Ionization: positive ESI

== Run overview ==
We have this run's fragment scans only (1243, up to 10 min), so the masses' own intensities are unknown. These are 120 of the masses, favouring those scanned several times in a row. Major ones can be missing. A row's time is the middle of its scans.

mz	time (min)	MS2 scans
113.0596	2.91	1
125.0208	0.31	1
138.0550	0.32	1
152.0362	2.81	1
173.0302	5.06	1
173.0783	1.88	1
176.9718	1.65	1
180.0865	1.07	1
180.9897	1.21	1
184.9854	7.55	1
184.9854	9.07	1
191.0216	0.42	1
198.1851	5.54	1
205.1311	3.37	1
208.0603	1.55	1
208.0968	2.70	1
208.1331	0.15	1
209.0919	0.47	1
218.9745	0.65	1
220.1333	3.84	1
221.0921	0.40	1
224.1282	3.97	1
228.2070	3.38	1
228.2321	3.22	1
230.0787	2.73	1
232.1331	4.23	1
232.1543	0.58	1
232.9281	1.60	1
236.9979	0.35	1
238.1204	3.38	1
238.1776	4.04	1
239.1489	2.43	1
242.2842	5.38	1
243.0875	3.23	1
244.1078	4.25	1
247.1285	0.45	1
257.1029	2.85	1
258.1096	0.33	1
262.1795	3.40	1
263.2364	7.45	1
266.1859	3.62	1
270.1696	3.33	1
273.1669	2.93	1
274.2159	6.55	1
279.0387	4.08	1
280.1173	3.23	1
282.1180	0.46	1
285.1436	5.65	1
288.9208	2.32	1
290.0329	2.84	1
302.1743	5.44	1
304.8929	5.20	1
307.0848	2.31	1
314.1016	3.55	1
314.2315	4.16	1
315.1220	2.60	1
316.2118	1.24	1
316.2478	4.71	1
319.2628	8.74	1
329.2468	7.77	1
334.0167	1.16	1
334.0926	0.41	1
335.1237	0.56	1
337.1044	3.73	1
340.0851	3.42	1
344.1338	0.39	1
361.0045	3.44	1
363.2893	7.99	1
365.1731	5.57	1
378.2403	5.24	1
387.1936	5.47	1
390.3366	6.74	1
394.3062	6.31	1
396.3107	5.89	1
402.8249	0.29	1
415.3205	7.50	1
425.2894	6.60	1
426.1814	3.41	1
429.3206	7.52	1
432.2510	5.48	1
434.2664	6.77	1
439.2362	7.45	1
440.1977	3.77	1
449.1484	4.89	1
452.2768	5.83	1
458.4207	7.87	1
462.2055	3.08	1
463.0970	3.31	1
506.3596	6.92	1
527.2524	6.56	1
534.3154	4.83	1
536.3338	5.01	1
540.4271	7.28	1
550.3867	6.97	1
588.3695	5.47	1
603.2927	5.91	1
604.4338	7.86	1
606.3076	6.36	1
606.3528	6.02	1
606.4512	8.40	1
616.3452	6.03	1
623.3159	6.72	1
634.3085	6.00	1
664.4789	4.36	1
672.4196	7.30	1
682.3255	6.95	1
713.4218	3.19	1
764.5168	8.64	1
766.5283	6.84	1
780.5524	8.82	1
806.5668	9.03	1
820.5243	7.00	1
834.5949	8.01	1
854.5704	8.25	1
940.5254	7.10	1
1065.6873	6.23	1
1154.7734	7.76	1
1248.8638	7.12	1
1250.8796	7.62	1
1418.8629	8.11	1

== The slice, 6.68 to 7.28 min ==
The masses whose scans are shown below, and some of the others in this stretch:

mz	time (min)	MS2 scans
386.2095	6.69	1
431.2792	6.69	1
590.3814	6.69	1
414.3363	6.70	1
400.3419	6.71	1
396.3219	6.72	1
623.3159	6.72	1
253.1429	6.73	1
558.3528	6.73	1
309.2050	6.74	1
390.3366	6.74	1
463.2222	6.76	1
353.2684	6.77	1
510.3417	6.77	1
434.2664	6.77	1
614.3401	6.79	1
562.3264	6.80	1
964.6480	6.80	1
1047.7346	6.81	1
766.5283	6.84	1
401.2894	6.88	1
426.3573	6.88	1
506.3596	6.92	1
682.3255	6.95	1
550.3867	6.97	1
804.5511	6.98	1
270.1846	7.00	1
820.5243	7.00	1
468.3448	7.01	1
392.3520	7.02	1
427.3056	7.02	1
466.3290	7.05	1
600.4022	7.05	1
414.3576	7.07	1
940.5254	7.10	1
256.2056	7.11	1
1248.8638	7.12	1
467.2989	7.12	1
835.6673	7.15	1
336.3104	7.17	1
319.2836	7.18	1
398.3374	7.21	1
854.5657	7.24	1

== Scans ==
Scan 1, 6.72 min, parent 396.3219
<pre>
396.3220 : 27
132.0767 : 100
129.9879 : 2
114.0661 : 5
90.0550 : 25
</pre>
C22H42N3O3+; most likely C22H41N3O3 as [M+H]+. No structure assigned. Class: Carboxylic acids and derivatives.
Peak assignments: 396.3220 C22H42N3O3+ (precursor); 132.0767 C4H10N3O2+; 114.0661 C4H8N3O+; 90.0550 C3H8NO2+

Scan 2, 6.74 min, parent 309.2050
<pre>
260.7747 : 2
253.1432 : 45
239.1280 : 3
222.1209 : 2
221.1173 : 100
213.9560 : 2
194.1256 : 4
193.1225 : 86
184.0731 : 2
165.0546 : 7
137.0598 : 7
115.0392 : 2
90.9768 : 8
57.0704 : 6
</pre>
C18H29O4+; most likely C18H28O4 as [M+H]+. No structure assigned.
Peak assignments: 253.1432 C14H21O4+ (C4H8 lost); 221.1173 C13H17O3+ (C5H12O lost); 193.1225 C12H17O2+; 165.0546 C9H9O3+; 137.0598 C8H9O2+; 57.0704 C4H9+

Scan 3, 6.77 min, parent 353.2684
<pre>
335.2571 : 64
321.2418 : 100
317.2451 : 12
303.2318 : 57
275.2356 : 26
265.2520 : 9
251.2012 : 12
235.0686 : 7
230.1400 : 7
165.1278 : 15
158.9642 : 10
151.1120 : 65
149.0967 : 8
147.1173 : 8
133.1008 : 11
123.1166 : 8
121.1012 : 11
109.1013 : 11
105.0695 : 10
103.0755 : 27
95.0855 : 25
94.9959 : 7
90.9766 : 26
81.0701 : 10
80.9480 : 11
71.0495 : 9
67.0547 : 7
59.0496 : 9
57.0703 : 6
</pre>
C21H37O4+; most likely C21H36O4 as [M+H]+. No structure assigned.
Peak assignments: 335.2571 C21H35O3+ (H2O lost); 321.2418 C20H33O3+ (CH4O lost); 303.2318 C20H31O2+; 265.2520 C18H33O+ (C3H4O3 lost); 251.2012 C16H27O2+; 165.1278 C11H17O+; 151.1120 C10H15O+; 149.0967 C10H13O+; 147.1173 C11H15+; 133.1008 C10H13+; 123.1166 C9H15+; 121.1012 C9H13+; 109.1013 C8H13+; 105.0695 C8H9+; 103.0755 C5H11O2+; 95.0855 C7H11+; 81.0701 C6H9+; 71.0495 C4H7O+; 67.0547 C5H7+; 59.0496 C3H7O+; 57.0703 C4H9+

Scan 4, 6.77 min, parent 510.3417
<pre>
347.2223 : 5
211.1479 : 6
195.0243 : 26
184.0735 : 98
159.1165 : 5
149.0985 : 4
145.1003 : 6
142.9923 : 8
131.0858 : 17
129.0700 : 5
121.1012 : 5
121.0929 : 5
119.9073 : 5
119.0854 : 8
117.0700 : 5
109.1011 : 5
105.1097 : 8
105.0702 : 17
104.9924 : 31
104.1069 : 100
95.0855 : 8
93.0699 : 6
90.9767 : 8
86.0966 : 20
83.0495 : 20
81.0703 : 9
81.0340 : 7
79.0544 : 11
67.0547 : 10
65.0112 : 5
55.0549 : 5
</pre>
By mass alone: 131.0858 C10H11+, 129.0700 C10H9+, 119.0854 C9H11+, 117.0700 C9H9+, 109.1011 C8H13+, 105.0702 C8H9+, 104.1069 C5H14NO+, 95.0855 C7H11+, 93.0699 C7H9+, 86.0966 C5H12N+, 83.0495 C5H7O+, 81.0703 C6H9+, 81.0340 C5H5O+, 79.0544 C6H7+, 67.0547 C5H7+. Possible markers: 104.1069 (choline). Formula: undetermined. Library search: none.

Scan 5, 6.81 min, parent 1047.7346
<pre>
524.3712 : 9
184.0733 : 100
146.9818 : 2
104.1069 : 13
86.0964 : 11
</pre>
The ion is C52H109N2O14P2+. Class: Glycerophospholipids.
Peak assignments: 184.0733 C5H15NO4P+; 104.1069 C5H14NO+; 86.0964 C5H12N+

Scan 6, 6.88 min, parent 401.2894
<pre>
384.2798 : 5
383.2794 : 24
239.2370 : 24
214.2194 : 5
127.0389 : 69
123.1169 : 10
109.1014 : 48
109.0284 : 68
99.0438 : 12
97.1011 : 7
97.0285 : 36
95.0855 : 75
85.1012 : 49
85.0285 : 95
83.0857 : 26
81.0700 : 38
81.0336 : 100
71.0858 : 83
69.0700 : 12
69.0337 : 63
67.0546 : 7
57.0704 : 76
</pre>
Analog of Ascorbyl palmitate (CCCCCCCCCCCCCCCC(=O)OCC(O)C1OC(=O)C(O)=C1O); mass difference -13.9793, +H2 -O. Ion C22H41O6+, neutral C22H40O6. Likely change: a carbonyl reduced to CH2. The scaffold is a hypothesis.
Peak assignments: 239.2370 C16H31O+; 127.0389 C6H7O3+; 123.1169 C9H15+; 109.1014 C8H13+; 99.0438 C5H7O2+; 97.1011 C7H13+; 97.0285 C5H5O2+; 95.0855 C7H11+; 85.1012 C6H13+; 85.0285 C4H5O2+; 83.0857 C6H11+; 81.0700 C6H9+; 81.0336 C5H5O+; 71.0858 C5H11+; 69.0700 C5H9+; 69.0337 C4H5O+; 67.0546 C5H7+; 57.0704 C4H9+

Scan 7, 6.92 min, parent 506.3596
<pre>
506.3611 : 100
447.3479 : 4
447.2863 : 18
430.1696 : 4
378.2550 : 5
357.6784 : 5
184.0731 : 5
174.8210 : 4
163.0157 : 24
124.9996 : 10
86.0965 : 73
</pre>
The ion is C26H53NO6P+. Class: Glycerophospholipids.
Peak assignments: 506.3611 C26H53NO6P+ (precursor); 447.2863 C23H44O6P+ (C3H9N lost); 184.0731 C5H15NO4P+; 163.0157 C5H8O4P+; 124.9996 C2H6O4P+; 86.0965 C5H12N+

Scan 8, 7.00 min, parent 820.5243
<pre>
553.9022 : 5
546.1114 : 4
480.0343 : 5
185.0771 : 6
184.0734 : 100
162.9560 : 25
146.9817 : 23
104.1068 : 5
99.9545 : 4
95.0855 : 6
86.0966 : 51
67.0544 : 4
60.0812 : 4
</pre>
By mass alone: 104.1068 C5H14NO+, 95.0855 C7H11+, 86.0966 C5H12N+. Formula: undetermined. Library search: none.

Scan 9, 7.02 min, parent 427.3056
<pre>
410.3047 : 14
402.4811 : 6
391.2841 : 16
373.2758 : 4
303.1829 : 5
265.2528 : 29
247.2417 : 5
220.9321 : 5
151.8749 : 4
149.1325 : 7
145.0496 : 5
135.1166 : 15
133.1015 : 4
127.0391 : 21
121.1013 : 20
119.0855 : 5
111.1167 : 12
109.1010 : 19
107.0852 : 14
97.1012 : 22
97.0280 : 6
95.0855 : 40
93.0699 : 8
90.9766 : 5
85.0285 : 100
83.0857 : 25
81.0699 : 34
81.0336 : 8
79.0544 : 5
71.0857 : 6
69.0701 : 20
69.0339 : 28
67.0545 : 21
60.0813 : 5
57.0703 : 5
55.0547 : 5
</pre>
The ion is C24H43O6+.
Peak assignments: 391.2841 C24H39O4+ (2 H2O lost); 265.2528 C18H33O+; 247.2417 C18H31+; 149.1325 C11H17+; 145.0496 C6H9O4+; 135.1166 C10H15+; 133.1015 C10H13+; 127.0391 C6H7O3+; 121.1013 C9H13+; 119.0855 C9H11+; 111.1167 C8H15+; 109.1010 C8H13+; 107.0852 C8H11+; 97.1012 C7H13+; 97.0280 C5H5O2+; 95.0855 C7H11+; 93.0699 C7H9+; 85.0285 C4H5O2+; 83.0857 C6H11+; 81.0699 C6H9+; 81.0336 C5H5O+; 79.0544 C6H7+; 71.0857 C5H11+; 69.0701 C5H9+; 69.0339 C4H5O+; 67.0545 C5H7+; 57.0703 C4H9+; 55.0547 C4H7+

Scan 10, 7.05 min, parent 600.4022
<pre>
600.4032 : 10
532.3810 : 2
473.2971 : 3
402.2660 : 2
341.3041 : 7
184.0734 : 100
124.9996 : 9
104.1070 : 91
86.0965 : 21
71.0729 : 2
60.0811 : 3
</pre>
Fragments are those of a lysophosphatidylcholine. Mass fits LPC 24:4, C32H58NO7P, as [M+H]+.
Peak assignments: 600.4032 C32H59NO7P+ (precursor); 341.3041 C21H41O3+; 184.0734 C5H15NO4P+; 124.9996 C2H6O4P+; 104.1070 C5H14NO+; 86.0965 C5H12N+

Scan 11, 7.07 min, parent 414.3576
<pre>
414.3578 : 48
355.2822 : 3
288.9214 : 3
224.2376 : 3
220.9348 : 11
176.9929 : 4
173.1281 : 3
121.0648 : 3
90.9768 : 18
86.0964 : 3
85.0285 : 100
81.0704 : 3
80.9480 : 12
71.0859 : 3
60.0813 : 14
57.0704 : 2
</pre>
Lipid: CAR 17:0 (C24H47NO4, [M+H]+).
Peak assignments: 414.3578 C24H48NO4+ (precursor); 85.0285 C4H5O2+; 60.0813 C3H10N+

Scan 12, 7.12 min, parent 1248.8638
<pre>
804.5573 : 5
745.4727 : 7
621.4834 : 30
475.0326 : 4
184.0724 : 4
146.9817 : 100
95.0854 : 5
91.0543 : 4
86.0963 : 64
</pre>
By mass alone: 95.0854 C7H11+, 86.0963 C5H12N+. Formula: undetermined. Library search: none.

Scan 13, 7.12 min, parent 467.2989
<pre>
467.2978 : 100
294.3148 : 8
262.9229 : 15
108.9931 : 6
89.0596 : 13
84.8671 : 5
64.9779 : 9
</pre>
Best ion formula, uncertain: C24H44NaO7+. This ion alone may not settle the call.

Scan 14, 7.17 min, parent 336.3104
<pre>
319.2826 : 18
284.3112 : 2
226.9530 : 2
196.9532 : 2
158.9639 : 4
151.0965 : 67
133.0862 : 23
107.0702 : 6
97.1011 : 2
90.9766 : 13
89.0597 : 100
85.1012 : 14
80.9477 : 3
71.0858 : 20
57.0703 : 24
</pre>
[M+NH4]+ of C18H38O4: Triethylene Glycol Monododecyl Ether, CCCCCCCCCCCCOCCOCCOCCO, or an isomer much like it.
Peak assignments: 151.0965 C6H15O4+; 107.0702 C4H11O3+; 85.1012 C6H13+; 71.0858 C5H11+; 57.0703 C4H9+
Structure candidates for C18H38O4 [M+NH4]+, most likely first: Triethylene Glycol Monododecyl Ether, CCCCCCCCCCCCOCCOCCOCCO (47%); 2-[2-[2-(10-methylundecoxy)ethoxy]ethoxy]ethanol, CC(C)CCCCCCCCCOCCOCCOCCO (6%); 2-[2-[2-(3-methylundecoxy)ethoxy]ethoxy]ethanol, CCCCCCCCC(C)CCOCCOCCOCCO (5%); 2-[2-[2-(9-methylundecoxy)ethoxy]ethoxy]ethanol, CCC(C)CCCCCCCCOCCOCCOCCO (4%); 2-[2-[2-(5-methylundecoxy)ethoxy]ethoxy]ethanol, CCCCCCC(C)CCCCOCCOCCOCCO (3%); not listed (35%)

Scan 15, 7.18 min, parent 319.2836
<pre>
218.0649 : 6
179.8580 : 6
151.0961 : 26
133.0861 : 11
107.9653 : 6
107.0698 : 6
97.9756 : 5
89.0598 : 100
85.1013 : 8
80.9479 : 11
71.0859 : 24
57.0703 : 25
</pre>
Appears at about the same time as scan 14, and together they fit one molecule, C18H38O4, as [M+NH4]+ there and [M+H]+ here. Neutral formula C18H38O4 ([M+H]+); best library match Triethylene Glycol Monododecyl Ether, SMILES CCCCCCCCCCCCOCCOCCOCCO. Chain, branch and double-bond positions are not determined.
Peak assignments: 151.0961 C6H15O4+; 107.0698 C4H11O3+; 85.1013 C6H13+; 71.0859 C5H11+; 57.0703 C4H9+

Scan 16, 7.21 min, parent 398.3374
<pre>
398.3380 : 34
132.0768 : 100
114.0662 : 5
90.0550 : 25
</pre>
C22H44N3O3+; most likely C22H43N3O3 as [M+H]+. No structure assigned.
Peak assignments: 398.3380 C22H44N3O3+ (precursor); 132.0768 C4H10N3O2+; 114.0662 C4H8N3O+; 90.0550 C3H8NO2+
Structure candidates for C22H43N3O3 [M+H]+, most likely first: 2-[methyl-(N-octadecanoylcarbamimidoyl)amino]acetic acid, CCCCCCCCCCCCCCCCCC(=O)NC(=N)N(C)CC(=O)O (10%); not listed (90%)

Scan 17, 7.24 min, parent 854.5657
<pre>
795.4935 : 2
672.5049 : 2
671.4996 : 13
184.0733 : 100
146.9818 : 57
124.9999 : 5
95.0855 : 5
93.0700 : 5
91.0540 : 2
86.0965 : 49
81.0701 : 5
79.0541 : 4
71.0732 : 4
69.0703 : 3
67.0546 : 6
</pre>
The ion is C48H82NNaO8P+. This ion alone may not settle the call.
Peak assignments: 146.9818 C2H5NaO4P+; 95.0855 C7H11+; 93.0700 C7H9+; 86.0965 C5H12N+; 81.0701 C6H9+; 67.0546 C5H7+

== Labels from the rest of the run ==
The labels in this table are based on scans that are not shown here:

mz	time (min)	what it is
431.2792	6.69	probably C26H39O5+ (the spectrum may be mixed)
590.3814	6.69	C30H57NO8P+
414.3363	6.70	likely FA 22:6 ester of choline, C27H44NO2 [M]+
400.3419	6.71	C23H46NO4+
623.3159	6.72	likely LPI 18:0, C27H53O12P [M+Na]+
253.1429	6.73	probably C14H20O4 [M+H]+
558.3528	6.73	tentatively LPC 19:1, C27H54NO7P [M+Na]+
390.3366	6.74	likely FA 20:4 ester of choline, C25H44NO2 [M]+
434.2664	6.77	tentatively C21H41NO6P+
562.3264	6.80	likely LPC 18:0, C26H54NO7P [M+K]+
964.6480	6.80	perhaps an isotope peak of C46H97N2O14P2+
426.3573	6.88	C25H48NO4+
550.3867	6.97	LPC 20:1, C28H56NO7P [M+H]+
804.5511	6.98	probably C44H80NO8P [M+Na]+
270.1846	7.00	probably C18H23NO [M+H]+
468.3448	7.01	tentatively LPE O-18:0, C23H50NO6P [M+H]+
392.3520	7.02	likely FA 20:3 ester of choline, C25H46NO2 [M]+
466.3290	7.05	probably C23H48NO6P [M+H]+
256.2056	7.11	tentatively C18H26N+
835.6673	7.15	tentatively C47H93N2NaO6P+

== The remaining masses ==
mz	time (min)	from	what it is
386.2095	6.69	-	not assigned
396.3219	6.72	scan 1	probably C22H41N3O3 [M+H]+
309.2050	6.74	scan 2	probably C18H28O4 [M+H]+
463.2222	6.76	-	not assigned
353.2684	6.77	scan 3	probably C21H36O4 [M+H]+
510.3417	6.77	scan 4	not assigned
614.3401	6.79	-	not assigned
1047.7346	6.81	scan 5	C52H109N2O14P2+
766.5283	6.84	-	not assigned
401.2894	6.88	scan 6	C22H41O6+
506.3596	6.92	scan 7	C26H53NO6P+
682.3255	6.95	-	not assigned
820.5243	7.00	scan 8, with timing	probably [M+K]+ of the molecule that gives 804.5511 (C44H80NO8P)
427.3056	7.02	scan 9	C24H43O6+
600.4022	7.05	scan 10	LPC 24:4, C32H58NO7P [M+H]+
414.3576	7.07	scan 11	CAR 17:0, C24H47NO4 [M+H]+
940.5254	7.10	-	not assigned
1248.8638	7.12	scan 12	not assigned
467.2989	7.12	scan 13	tentatively C24H44NaO7+
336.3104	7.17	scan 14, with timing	probably [M+NH4]+ of the molecule that gives 319.2836 (putatively Triethylene Glycol Monododecyl Ether or an isomer), usually a lab contaminant
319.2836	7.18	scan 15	putatively Triethylene Glycol Monododecyl Ether or an isomer, C18H38O4 [M+H]+, usually a lab contaminant
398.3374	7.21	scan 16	probably C22H43N3O3 [M+H]+
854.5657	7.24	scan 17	probably C48H82NNaO8P+

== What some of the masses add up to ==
- At 6.98 min, 2 masses probably come from one molecule, C44H80NO8P: 804.5511 [M+Na]+ and 820.5243 [M+K]+.
- At 7.18 min, 2 masses probably come from one molecule, putatively Triethylene Glycol Monododecyl Ether or an isomer (C18H38O4), usually a lab contaminant: 319.2836 [M+H]+ and 336.3104 [M+NH4]+.